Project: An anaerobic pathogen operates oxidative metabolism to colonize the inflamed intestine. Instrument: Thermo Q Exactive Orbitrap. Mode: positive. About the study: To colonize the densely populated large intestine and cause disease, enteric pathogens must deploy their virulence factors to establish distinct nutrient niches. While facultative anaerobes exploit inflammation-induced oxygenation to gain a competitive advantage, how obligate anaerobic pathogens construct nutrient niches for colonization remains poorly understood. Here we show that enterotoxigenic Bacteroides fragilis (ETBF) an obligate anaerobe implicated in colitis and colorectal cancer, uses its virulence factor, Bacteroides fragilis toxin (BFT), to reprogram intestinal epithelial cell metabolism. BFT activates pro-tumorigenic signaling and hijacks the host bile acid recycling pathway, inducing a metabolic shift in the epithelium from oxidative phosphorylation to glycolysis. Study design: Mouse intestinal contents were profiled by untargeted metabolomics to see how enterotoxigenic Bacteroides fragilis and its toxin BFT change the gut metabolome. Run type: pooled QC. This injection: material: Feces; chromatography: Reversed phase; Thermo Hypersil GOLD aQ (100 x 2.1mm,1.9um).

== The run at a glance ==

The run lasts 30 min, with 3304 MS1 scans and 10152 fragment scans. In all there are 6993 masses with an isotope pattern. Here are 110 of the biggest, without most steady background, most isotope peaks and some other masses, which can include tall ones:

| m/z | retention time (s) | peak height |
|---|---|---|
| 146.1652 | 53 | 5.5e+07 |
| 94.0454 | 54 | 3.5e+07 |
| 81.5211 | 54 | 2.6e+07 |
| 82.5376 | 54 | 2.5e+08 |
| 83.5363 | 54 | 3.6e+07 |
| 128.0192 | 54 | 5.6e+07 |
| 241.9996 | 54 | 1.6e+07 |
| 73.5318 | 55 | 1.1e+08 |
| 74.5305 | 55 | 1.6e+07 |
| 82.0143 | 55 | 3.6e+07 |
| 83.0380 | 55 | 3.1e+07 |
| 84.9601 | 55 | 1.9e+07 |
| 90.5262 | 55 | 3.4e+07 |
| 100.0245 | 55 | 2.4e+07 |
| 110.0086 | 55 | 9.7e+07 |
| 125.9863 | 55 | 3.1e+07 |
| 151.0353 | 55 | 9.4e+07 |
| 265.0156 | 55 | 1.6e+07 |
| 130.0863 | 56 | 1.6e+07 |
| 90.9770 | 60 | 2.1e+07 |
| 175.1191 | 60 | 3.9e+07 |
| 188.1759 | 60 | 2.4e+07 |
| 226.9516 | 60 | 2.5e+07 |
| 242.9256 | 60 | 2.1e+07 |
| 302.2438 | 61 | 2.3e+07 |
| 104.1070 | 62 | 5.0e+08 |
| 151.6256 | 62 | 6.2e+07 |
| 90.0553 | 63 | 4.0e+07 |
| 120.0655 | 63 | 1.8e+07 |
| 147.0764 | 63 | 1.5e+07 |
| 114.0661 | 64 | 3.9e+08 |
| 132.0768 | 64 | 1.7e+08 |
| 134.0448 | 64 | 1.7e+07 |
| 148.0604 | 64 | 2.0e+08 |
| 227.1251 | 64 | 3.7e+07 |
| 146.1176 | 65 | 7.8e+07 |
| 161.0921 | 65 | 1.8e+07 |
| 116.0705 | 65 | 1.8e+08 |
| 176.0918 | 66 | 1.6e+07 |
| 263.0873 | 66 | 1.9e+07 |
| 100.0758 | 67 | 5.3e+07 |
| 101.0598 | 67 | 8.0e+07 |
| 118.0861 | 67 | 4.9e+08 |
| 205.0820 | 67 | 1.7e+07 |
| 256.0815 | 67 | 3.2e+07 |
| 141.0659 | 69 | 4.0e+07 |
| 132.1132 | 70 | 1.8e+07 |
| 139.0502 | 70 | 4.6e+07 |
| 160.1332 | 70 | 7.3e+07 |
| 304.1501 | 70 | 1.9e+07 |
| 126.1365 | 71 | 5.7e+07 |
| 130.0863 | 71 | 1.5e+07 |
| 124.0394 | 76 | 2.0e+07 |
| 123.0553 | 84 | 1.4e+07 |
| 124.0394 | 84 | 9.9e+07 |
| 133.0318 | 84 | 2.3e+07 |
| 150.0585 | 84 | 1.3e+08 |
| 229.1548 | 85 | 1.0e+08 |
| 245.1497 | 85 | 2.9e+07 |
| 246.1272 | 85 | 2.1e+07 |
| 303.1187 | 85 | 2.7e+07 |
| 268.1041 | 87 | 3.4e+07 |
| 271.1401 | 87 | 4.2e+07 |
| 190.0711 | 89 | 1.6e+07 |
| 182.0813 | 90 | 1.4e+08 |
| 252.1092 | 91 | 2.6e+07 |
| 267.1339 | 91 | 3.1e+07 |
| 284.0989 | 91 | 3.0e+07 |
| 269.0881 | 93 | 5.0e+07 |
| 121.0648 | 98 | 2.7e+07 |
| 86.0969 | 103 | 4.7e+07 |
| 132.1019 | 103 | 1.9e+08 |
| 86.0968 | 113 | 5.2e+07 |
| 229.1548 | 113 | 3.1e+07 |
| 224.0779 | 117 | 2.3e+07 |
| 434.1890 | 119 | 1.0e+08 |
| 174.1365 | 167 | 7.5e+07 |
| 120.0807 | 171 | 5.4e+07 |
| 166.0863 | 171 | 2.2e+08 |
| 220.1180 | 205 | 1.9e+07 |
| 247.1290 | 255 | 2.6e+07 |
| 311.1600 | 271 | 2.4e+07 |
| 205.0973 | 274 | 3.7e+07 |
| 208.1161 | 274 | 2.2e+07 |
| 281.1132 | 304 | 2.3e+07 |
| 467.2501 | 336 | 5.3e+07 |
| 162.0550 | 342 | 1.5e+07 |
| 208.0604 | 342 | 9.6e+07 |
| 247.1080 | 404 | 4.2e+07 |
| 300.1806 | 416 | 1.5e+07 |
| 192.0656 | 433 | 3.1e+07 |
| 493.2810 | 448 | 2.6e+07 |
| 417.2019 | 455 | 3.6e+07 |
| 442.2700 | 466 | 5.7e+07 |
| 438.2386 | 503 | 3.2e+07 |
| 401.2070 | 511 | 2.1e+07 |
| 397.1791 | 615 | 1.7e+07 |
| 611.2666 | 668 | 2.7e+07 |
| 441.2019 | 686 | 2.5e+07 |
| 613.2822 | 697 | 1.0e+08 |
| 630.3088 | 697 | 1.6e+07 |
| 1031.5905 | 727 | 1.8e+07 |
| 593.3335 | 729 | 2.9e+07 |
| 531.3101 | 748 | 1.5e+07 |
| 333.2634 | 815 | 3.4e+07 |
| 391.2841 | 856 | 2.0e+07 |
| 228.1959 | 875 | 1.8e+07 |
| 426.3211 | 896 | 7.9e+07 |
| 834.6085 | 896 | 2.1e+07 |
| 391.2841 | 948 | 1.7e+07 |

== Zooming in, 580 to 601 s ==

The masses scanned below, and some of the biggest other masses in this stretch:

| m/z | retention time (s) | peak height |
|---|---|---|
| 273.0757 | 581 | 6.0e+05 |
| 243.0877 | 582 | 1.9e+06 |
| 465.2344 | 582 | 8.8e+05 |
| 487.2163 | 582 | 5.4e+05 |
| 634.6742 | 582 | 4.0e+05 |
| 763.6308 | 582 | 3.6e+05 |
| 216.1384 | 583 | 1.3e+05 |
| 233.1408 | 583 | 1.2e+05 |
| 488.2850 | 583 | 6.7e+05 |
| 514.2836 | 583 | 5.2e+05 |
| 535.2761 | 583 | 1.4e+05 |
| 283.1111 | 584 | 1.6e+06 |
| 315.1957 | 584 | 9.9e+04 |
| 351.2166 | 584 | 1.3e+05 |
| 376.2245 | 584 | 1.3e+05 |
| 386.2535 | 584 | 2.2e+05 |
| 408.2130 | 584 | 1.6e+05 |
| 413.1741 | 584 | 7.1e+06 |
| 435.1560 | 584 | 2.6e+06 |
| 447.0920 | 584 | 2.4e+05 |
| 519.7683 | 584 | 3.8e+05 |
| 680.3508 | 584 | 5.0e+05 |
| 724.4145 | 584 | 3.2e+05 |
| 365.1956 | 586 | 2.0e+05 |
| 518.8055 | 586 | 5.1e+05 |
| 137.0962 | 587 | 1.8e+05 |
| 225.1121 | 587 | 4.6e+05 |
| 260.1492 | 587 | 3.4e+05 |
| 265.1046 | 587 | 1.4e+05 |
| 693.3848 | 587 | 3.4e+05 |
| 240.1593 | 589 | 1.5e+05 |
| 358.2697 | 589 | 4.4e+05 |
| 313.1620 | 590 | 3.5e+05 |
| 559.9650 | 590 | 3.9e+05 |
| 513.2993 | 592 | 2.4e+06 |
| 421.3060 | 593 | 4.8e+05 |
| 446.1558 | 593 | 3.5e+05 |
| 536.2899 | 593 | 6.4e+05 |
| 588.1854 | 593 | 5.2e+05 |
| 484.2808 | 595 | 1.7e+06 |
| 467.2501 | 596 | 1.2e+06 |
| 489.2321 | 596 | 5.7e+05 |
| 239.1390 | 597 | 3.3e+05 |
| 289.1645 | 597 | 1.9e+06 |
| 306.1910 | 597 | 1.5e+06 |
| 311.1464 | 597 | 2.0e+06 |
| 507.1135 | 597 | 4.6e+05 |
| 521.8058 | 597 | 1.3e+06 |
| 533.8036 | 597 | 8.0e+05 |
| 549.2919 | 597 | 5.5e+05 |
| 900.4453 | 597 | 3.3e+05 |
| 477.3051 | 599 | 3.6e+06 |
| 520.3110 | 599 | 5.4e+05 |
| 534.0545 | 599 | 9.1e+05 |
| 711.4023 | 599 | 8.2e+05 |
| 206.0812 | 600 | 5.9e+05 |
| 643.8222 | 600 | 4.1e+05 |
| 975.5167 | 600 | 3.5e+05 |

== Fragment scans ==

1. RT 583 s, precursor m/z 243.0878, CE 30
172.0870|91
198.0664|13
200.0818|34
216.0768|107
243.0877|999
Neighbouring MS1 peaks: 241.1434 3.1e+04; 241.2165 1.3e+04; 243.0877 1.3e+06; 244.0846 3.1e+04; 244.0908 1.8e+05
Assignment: C12H10N4O2, seen as [M+H]+; assigned to lumichrome, Cc1cc2nc3[nH]c(=O)[nH]c(=O)c3nc2cc1C. Likely class: Pteridines and derivatives.
Possible structures for C12H10N4O2 [M+H]+ (probability): lumichrome, Cc1cc2nc3[nH]c(=O)[nH]c(=O)c3nc2cc1C 0.95; something else 0.05
Fragment ions: 243.0877 = C12H11N4O2+ (precursor); 216.0768 = C11H10N3O2+ (HCN lost); 200.0818 = C11H10N3O+ (HNCO lost); 198.0664 = C11H8N3O+ (CH3NO lost); 172.0870 = C10H10N3+ (C2HNO2 lost)

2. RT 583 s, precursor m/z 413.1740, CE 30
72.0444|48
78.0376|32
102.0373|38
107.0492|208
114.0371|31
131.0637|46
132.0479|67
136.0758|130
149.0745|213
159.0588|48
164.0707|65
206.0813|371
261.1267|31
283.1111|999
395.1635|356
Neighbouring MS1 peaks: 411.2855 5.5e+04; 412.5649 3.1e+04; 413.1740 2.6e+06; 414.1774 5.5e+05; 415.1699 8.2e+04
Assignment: C19H29N2O6S+; most likely C19H28N2O6S as [M+H]+. No structure assigned.
Possible structures for C19H28N2O6S [M+H]+ (probability): CC(C)(CO)C(O)C(=O)NCCC(=O)NCCSC(=O)Cc1ccc(O)cc1 (in silico) 0.18; something else 0.82
Fragment ions: 395.1635 = C19H27N2O5S+ (H2O lost); 283.1111 = C13H19N2O3S+ (C6H10O3 lost); 206.0813 = C11H12NO3+; 164.0707 = C9H10NO2+; 159.0588 = C6H11N2OS+; 149.0745 = C5H13N2OS+; 136.0758 = C8H10NO+; 132.0479 = C5H10NOS+; 131.0637 = C5H11N2S+; 107.0492 = C7H7O+; 72.0444 = C3H6NO+

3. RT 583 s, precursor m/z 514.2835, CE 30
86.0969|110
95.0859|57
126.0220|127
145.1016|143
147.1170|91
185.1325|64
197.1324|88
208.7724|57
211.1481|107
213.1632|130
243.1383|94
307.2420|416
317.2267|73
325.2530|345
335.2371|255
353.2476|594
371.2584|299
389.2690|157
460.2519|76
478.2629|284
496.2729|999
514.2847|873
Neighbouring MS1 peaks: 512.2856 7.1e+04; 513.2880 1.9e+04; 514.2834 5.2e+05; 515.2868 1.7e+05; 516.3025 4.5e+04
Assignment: The ion is C26H44NO7S+. Likely class: Steroids and steroid derivatives.
Fragment ions: 514.2847 = C26H44NO7S+ (precursor); 496.2729 = C26H42NO6S+ (H2O lost); 478.2629 = C26H40NO5S+ (2 H2O lost); 460.2519 = C26H38NO4S+ (3 H2O lost); 389.2690 = C24H37O4+ (C2H7NO3S lost); 371.2584 = C24H35O3+; 353.2476 = C24H33O2+; 335.2371 = C24H31O+; 325.2530 = C23H33O+; 317.2267 = C24H29+; 307.2420 = C23H31+; 243.1383 = C16H19O2+; 213.1632 = C16H21+; 211.1481 = C16H19+; 197.1324 = C15H17+; 185.1325 = C14H17+; 147.1170 = C11H15+; 145.1016 = C11H13+; 126.0220 = C2H8NO3S+; 95.0859 = C7H11+; 86.0969 = C5H12N+

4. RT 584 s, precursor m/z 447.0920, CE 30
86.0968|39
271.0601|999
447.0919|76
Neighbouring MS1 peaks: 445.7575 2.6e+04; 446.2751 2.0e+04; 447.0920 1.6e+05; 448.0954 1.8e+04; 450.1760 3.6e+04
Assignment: C21H19O11+; most likely C21H18O11 as [M+H]+. No structure assigned.
Fragment ions: 447.0919 = C21H19O11+ (precursor); 271.0601 = C15H11O5+ (C6H8O6 lost)

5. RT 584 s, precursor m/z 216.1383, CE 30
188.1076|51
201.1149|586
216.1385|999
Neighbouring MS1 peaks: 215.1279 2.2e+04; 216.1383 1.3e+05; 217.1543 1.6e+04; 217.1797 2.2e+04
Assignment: The ion is C14H18NO+.
Fragment ions: 216.1385 = C14H18NO+ (precursor); 201.1149 = C13H15NO+•; 188.1076 = C12H14NO+ (C2H4 lost)

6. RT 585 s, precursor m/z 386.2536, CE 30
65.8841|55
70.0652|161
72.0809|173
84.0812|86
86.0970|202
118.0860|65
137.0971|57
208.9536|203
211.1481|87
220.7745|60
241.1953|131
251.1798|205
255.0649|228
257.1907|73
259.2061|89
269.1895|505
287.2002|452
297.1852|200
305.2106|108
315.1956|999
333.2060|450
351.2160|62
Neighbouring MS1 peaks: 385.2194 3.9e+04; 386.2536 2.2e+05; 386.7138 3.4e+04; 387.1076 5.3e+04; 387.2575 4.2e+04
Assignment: The ion is C20H36NO6+. Likely class: Prenol lipids.
Fragment ions: 351.2160 = C20H31O5+ (H2O + NH3 lost); 333.2060 = C20H29O4+ (2 H2O + NH3 lost); 315.1956 = C20H27O3+; 305.2106 = C19H29O3+; 297.1852 = C20H25O2+; 287.2002 = C19H27O2+; 269.1895 = C19H25O+; 259.2061 = C18H27O+; 257.1907 = C18H25O+; 251.1798 = C19H23+; 241.1953 = C18H25+; 211.1481 = C16H19+; 137.0971 = C9H13O+

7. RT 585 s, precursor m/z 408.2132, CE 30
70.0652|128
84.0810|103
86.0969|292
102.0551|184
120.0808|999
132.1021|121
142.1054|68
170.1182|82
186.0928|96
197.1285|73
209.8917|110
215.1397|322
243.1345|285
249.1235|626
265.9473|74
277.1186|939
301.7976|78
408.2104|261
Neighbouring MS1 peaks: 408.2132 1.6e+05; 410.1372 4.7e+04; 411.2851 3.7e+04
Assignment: C20H30N3O6+; most likely C20H29N3O6 as [M+H]+. No structure assigned. Likely class: Polypeptides.
Fragment ions: 408.2104 = C20H30N3O6+ (precursor); 277.1186 = C14H17N2O4+ (C6H13NO2 lost); 249.1235 = C13H17N2O3+ (C7H13NO3 lost); 243.1345 = C11H19N2O4+ (C9H11NO2 lost); 215.1397 = C10H19N2O3+ (C10H11NO3 lost); 197.1285 = C10H17N2O2+; 170.1182 = C9H16NO2+; 132.1021 = C6H14NO2+; 120.0808 = C8H10N+; 102.0551 = C4H8NO2+; 86.0969 = C5H12N+; 84.0810 = C5H10N+; 70.0652 = C4H8N+

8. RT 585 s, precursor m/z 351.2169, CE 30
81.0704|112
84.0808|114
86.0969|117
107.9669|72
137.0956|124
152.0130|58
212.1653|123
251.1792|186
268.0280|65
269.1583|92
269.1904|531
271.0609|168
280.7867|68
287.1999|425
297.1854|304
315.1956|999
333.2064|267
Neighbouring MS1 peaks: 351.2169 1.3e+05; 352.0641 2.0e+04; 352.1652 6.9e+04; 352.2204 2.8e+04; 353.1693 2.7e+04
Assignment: Mass differences fit H2O to 333.2064, 2 H2O to 315.1956, 3 H2O to 297.1854, CH2O2 + H2O to 287.1999. Fragments with one fitting formula: 86.0969 C5H12N+, 84.0808 C5H10N+, 81.0704 C6H9+.

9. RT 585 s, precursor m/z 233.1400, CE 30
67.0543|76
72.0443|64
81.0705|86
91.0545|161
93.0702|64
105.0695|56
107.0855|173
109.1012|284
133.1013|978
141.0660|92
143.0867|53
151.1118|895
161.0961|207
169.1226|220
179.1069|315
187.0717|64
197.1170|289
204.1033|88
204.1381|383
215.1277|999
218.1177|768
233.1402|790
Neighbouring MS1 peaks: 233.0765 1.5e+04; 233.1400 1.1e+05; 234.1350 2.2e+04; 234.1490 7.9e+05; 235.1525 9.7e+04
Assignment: Fragments with one fitting formula: 169.1226 C10H17O2+, 109.1012 C8H13+, 81.0705 C6H9+, 72.0443 C3H6NO+, 67.0543 C5H7+.

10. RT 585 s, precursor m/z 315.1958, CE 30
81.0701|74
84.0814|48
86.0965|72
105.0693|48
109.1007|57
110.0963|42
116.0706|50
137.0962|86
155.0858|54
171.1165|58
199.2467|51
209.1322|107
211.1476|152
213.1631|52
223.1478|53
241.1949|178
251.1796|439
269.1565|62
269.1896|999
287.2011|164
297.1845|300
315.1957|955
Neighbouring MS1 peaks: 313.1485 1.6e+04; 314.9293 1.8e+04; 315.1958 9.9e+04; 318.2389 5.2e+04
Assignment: Appears at about the same time as scan 6, whose fragments include this mass, so it may be a piece formed before the scan. From this scan alone: The ion is C20H27O3+.
Fragment ions: 315.1957 = C20H27O3+ (precursor); 297.1845 = C20H25O2+ (H2O lost); 287.2011 = C19H27O2+ (CO lost); 269.1896 = C19H25O+ (CH2O2 lost); 251.1796 = C19H23+ (CH2O2 + H2O lost); 241.1949 = C18H25+ (C2H2O3 lost); 223.1478 = C17H19+ (C3H8O3 lost); 213.1631 = C16H21+ (C4H6O3 lost); 211.1476 = C16H19+ (C4H8O3 lost); 209.1322 = C16H17+ (C4H10O3 lost); 171.1165 = C13H15+ (C7H12O3 lost); 155.0858 = C12H11+ (C8H16O3 lost); 137.0962 = C9H13O+ (C11H14O2 lost); 109.1007 = C8H13+; 105.0693 = C8H9+; 81.0701 = C6H9+

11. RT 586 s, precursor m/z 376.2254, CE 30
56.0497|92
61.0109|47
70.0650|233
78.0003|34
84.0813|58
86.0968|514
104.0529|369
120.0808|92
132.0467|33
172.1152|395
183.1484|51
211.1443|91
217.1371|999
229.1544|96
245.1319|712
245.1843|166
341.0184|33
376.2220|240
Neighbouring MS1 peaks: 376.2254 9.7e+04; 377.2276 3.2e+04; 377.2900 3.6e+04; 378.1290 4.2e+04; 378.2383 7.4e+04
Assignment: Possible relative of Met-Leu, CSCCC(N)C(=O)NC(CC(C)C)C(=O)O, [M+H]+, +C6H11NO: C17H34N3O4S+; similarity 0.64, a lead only. Fragments with one fitting formula: 120.0808 C8H10N+, 86.0968 C5H12N+, 84.0813 C5H10N+, 70.0650 C4H8N+, 56.0497 C3H6N+.

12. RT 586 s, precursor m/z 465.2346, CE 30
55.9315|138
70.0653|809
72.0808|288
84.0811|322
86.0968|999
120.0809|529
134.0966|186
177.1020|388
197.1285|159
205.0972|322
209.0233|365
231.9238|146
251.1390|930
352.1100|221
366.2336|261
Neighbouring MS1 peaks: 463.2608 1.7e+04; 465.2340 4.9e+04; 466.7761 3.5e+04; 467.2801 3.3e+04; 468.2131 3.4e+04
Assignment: Best ion formula, uncertain: C22H33N4O7+.
Fragment ions: 251.1390 = C13H19N2O3+; 205.0972 = C11H13N2O2+; 197.1285 = C10H17N2O2+; 177.1020 = C10H13N2O+; 134.0966 = C9H12N+; 120.0809 = C8H10N+; 86.0968 = C5H12N+; 84.0811 = C5H10N+; 72.0808 = C4H10N+; 70.0653 = C4H8N+

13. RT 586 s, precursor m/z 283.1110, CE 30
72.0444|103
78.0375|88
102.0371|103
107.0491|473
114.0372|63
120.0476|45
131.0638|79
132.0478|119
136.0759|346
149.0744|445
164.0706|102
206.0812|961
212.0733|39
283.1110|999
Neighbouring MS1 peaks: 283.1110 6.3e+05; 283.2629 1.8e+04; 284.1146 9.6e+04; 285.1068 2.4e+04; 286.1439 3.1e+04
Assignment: Appears at about the same time as scan 2, which has this ion among its fragments, so it may be a piece broken off in the ion source. Going by this scan only: The ion is C13H19N2O3S+.
Fragment ions: 283.1110 = C13H19N2O3S+ (precursor); 212.0733 = C10H14NO2S+ (C3H5NO lost); 206.0812 = C11H12NO3+ (C2H7NS lost); 164.0706 = C9H10NO2+ (C4H9NOS lost); 149.0744 = C5H13N2OS+ (C8H6O2 lost); 136.0759 = C8H10NO+ (C5H9NO2S lost); 132.0478 = C5H10NOS+ (C8H9NO2 lost); 131.0638 = C5H11N2S+ (C8H8O3 lost); 120.0476 = C4H10NOS+ (C9H9NO2 lost); 114.0372 = C5H8NS+ (C8H11NO3 lost); 107.0491 = C7H7O+ (C6H12N2O2S lost); 102.0371 = C4H8NS+ (C9H11NO3 lost); 78.0375 = C2H8NS+; 72.0444 = C3H6NO+

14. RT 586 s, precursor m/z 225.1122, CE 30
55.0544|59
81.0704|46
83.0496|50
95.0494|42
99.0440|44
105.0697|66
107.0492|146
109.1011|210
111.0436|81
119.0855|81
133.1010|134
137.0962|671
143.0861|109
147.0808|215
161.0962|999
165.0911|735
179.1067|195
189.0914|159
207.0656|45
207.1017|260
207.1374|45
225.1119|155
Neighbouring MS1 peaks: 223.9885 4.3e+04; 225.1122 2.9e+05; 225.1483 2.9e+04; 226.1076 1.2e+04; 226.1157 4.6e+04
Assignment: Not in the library, but it fragments like Hydroxyphenyllactic acid (O=C(O)C(O)Cc1ccc(O)cc1) offset by +42.0470 = +C3H6. 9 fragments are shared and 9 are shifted. So [M+H]+ of C12H16O4. The scaffold is a hypothesis.
Fragment ions: 225.1119 = C12H17O4+ (precursor); 207.1017 = C12H15O3+ (H2O lost); 189.0914 = C12H13O2+ (2 H2O lost); 179.1067 = C11H15O2+ (CH2O2 lost); 165.0911 = C10H13O2+ (C2H4O2 lost); 161.0962 = C11H13O+ (CH2O2 + H2O lost); 147.0808 = C10H11O+ (C2H6O3 lost); 137.0962 = C9H13O+ (C3H4O3 lost); 133.1010 = C10H13+ (C2H4O4 lost); 109.1011 = C8H13+ (C4H4O4 lost); 107.0492 = C7H7O+ (C5H10O3 lost); 95.0494 = C6H7O+ (C6H10O3 lost); 81.0704 = C6H9+ (C6H8O4 lost)

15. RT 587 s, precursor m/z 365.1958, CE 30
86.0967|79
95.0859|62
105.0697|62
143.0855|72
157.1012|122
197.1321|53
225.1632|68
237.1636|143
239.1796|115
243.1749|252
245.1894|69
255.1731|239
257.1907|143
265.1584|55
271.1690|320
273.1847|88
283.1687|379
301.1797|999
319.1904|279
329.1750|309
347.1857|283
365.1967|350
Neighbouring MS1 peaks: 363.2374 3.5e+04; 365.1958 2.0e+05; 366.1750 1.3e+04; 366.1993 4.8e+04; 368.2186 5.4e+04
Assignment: C20H29O6+; most likely C20H28O6 as [M+H]+. No structure assigned.
Possible structures for C20H28O6 [M+H]+ (probability): gibberellin A44 diacid, C=C1CC23CC1(O)CCC2C1(CO)CCCC(C)(C(=O)O)C1C3C(=O)O 0.14; something else 0.86
Fragment ions: 365.1967 = C20H29O6+ (precursor); 347.1857 = C20H27O5+ (H2O lost); 329.1750 = C20H25O4+ (2 H2O lost); 319.1904 = C19H27O4+ (CH2O2 lost); 301.1797 = C19H25O3+ (CH2O2 + H2O lost); 283.1687 = C19H23O2+; 273.1847 = C18H25O2+ (C2H4O4 lost); 271.1690 = C18H23O2+ (C2H6O4 lost); 265.1584 = C19H21O+; 257.1907 = C18H25O+ (C2H4O5 lost); 245.1894 = C17H25O+ (C3H4O5 lost); 243.1749 = C17H23O+ (C3H6O5 lost); 239.1796 = C18H23+ (C2H6O6 lost); 237.1636 = C18H21+; 225.1632 = C17H21+ (C3H8O6 lost); 197.1321 = C15H17+ (C5H12O6 lost); 157.1012 = C12H13+; 143.0855 = C11H11+; 105.0697 = C8H9+; 95.0859 = C7H11+

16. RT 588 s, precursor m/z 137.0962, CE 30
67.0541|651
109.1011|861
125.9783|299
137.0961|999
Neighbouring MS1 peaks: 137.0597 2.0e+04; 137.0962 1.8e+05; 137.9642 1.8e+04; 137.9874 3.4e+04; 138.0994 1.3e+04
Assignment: The ion is C9H13O+.
Possible structures for C9H12O [M+H]+ (probability): 3,3a,6,7-tetrahydro-1H-cyclohepta[c]furan, C1=CC2COCC2=CCC1 0.07; 2-prop-2-enylcyclopent-2-ene-1-carbaldehyde, C=CCC1=CCCC1C=O 0.04; tricyclo[3.3.0.03,7]octane-1-carbaldehyde, O=CC12CC3CC1CC3C2 0.03; something else 0.86
Fragment ions: 137.0961 = C9H13O+ (precursor); 109.1011 = C8H13+ (CO lost); 67.0541 = C5H7+ (C4H6O lost)

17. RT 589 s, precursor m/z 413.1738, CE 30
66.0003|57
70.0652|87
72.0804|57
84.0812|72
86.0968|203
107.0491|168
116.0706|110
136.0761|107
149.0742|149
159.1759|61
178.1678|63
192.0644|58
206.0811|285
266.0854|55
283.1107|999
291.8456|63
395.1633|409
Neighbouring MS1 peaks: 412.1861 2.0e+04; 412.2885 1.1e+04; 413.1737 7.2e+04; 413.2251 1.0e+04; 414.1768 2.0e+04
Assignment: C19H29N2O6S+; most likely C19H28N2O6S as [M+H]+. No structure assigned. This scan alone may not settle the call.
Possible structures for C19H28N2O6S [M+H]+ (probability): CC(C)(CO)C(O)C(=O)NCCC(=O)NCCSC(=O)Cc1ccc(O)cc1 (in silico) 0.16; something else 0.84
Fragment ions: 395.1633 = C19H27N2O5S+ (H2O lost); 283.1107 = C13H19N2O3S+ (C6H10O3 lost); 266.0854 = C13H16NO3S+ (C6H13NO3 lost); 206.0811 = C11H12NO3+; 149.0742 = C5H13N2OS+; 136.0761 = C8H10NO+; 116.0706 = C5H10NO2+; 107.0491 = C7H7O+; 86.0968 = C5H12N+; 84.0812 = C5H10N+; 72.0804 = C4H10N+; 70.0652 = C4H8N+

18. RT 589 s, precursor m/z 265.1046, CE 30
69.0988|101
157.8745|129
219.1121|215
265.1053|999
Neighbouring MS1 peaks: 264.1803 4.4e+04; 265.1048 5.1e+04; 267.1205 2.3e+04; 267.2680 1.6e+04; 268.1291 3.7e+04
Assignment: The ion is C12H18NaO5+. This ion alone may not settle the call.

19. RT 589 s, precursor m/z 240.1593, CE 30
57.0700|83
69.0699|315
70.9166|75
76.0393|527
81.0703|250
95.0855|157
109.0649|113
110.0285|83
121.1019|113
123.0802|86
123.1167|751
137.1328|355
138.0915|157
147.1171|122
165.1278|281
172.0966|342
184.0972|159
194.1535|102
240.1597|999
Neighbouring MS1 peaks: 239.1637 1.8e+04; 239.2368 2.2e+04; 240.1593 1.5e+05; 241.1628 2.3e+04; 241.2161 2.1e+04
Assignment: C13H22NO3+; most likely C13H21NO3 as [M+H]+. No structure assigned. Likely class: Carboxylic acids and derivatives.
Possible structures for C13H21NO3 [M+H]+ (probability): CC(C)=CCCC(C)=CCC(=O)NCC(=O)O (in silico) 0.10; C=C(C)C(CC=C(C)C)CC(=O)NCC(=O)O (in silico) 0.04; something else 0.86
Fragment ions: 240.1597 = C13H22NO3+ (precursor); 194.1535 = C12H20NO+ (CH2O2 lost); 184.0972 = C9H14NO3+ (C4H8 lost); 172.0966 = C8H14NO3+ (C5H8 lost); 165.1278 = C11H17O+ (C2H5NO2 lost); 147.1171 = C11H15+ (C2H7NO3 lost); 138.0915 = C8H12NO+ (C5H10O2 lost); 137.1328 = C10H17+ (C3H5NO3 lost); 123.1167 = C9H15+ (C4H7NO3 lost); 123.0802 = C8H11O+ (C5H11NO2 lost); 121.1019 = C9H13+ (C4H9NO3 lost); 109.0649 = C7H9O+ (C6H13NO2 lost); 95.0855 = C7H11+ (C6H11NO3 lost); 81.0703 = C6H9+ (C7H13NO3 lost); 76.0393 = C2H6NO2+ (C11H16O lost); 69.0699 = C5H9+ (C8H13NO3 lost); 57.0700 = C4H9+ (C9H13NO3 lost)

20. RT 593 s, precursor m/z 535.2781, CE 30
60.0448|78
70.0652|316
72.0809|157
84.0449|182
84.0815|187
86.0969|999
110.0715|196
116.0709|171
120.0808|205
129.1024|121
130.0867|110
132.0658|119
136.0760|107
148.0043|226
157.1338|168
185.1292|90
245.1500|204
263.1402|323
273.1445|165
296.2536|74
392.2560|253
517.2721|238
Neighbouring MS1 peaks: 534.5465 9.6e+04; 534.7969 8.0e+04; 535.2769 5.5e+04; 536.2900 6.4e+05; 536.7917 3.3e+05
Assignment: Fragments with one fitting formula: 157.1338 C8H17N2O+, 136.0760 C8H10NO+, 132.0658 C5H10NO3+, 130.0867 C6H12NO2+, 129.1024 C6H13N2O+, 120.0808 C8H10N+, 116.0709 C5H10NO2+, 110.0715 C5H8N3+, 86.0969 C5H12N+, 84.0449 C4H6NO+, 72.0809 C4H10N+, 70.0652 C4H8N+, 60.0448 C2H6NO+. The spectrum may be mixed.

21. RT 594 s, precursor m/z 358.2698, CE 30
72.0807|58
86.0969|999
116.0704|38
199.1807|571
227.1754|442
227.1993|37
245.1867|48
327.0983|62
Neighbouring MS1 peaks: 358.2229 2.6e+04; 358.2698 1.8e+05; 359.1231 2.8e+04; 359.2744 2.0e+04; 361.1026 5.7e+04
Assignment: C18H36N3O4+; most likely C18H35N3O4 as [M+H]+. No structure assigned.
Possible structures for C18H35N3O4 [M+H]+ (probability): Leu-leu-leu, CC(C)CC(N)C(=O)NC(CC(C)C)C(=O)NC(CC(C)C)C(=O)O 0.15; Ile-Ile-Ile, CCC(C)C(N)C(=O)NC(C(=O)NC(C(=O)O)C(C)CC)C(C)CC 0.04; something else 0.81
Fragment ions: 245.1867 = C12H25N2O3+ (C6H11NO lost); 227.1754 = C12H23N2O2+ (C6H13NO2 lost); 199.1807 = C11H23N2O+ (C7H13NO3 lost); 86.0969 = C5H12N+; 72.0807 = C4H10N+

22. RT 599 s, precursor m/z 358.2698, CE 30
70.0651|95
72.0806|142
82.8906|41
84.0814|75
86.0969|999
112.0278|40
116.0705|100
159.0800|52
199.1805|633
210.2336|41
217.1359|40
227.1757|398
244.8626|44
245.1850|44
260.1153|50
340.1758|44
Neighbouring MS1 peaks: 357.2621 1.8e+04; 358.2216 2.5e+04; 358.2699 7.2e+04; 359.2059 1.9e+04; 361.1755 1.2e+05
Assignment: C18H36N3O4+; most likely C18H35N3O4 as [M+H]+. No structure assigned.
Possible structures for C18H35N3O4 [M+H]+ (probability): Leu-leu-leu, CC(C)CC(N)C(=O)NC(CC(C)C)C(=O)NC(CC(C)C)C(=O)O 0.15; Ile-Ile-Ile, CCC(C)C(N)C(=O)NC(C(=O)NC(C(=O)O)C(C)CC)C(C)CC 0.04; something else 0.81
Fragment ions: 227.1757 = C12H23N2O2+ (C6H13NO2 lost); 199.1805 = C11H23N2O+ (C7H13NO3 lost); 159.0800 = C11H11O+; 116.0705 = C5H10NO2+; 86.0969 = C5H12N+; 84.0814 = C5H10N+; 72.0806 = C4H10N+; 70.0651 = C4H8N+

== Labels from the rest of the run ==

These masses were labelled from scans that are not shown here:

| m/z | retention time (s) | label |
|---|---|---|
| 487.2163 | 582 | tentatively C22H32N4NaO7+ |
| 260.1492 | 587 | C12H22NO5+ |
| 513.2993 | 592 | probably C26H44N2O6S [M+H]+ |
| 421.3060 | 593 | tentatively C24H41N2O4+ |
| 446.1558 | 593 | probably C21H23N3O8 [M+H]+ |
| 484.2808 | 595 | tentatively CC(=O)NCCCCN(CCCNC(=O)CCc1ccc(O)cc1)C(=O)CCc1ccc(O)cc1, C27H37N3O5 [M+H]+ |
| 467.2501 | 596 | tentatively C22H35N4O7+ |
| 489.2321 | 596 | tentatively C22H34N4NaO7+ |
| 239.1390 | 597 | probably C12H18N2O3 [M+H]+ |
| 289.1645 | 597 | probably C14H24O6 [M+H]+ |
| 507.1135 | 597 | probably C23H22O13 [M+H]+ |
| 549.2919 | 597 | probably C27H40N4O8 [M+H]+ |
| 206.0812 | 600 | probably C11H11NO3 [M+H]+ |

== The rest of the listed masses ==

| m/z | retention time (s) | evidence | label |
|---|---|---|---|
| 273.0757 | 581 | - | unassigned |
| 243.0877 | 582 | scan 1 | lumichrome, C12H10N4O2 [M+H]+ |
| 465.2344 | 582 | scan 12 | tentatively C22H33N4O7+ |
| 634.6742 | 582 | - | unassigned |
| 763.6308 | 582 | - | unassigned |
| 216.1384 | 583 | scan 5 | C14H18NO+ |
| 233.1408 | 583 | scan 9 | unassigned |
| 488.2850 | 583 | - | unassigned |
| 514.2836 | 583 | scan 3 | C26H44NO7S+ |
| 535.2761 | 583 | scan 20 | unassigned |
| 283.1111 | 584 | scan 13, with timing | C13H19N2O3S+, probably an in-source fragment of the molecule that gives 413.1741 (C19H28N2O6S) |
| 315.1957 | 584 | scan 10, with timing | C20H27O3+, probably an in-source fragment of the molecule that gives 386.2535 (C20H36NO6+) |
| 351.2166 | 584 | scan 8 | unassigned |
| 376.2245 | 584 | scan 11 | unassigned |
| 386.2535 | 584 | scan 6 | C20H36NO6+ |
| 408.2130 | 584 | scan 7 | probably C20H29N3O6 [M+H]+ |
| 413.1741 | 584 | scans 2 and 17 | probably C19H28N2O6S [M+H]+ |
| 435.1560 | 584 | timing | probably [M+Na]+ of the molecule that gives 413.1741 (C19H28N2O6S) |
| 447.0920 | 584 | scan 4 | probably C21H18O11 [M+H]+ |
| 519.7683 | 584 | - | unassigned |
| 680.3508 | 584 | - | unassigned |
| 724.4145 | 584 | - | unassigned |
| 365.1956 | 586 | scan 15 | probably C20H28O6 [M+H]+ |
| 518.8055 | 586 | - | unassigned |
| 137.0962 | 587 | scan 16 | C9H13O+ |
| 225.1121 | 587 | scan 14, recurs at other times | probably C12H16O4 [M+H]+ (perhaps background, or a peak's tail) |
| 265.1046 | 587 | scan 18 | probably C12H18NaO5+ |
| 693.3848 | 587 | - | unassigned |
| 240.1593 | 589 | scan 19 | probably C13H21NO3 [M+H]+ |
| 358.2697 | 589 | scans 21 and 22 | probably C18H35N3O4 [M+H]+ |
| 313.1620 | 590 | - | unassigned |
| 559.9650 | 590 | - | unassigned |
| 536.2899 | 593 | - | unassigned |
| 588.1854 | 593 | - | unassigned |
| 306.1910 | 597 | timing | probably [M+NH4]+ of the molecule that gives 289.1645 (C14H24O6) |
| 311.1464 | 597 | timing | probably [M+Na]+ of the molecule that gives 289.1645 (C14H24O6) |
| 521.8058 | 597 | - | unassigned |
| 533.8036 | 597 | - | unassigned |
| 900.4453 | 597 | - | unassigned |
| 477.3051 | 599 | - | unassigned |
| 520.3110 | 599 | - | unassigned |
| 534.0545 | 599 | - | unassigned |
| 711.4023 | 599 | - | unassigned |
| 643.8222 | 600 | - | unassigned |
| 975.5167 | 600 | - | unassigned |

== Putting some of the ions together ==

- At 584 s, 3 masses probably come from one molecule, C19H28N2O6S: 413.1741 [M+H]+, 435.1560 [M+Na]+ and 283.1111 fragment.
- At 597 s, 3 masses probably come from one molecule, C14H24O6: 289.1645 [M+H]+, 311.1464 [M+Na]+ and 306.1910 [M+NH4]+.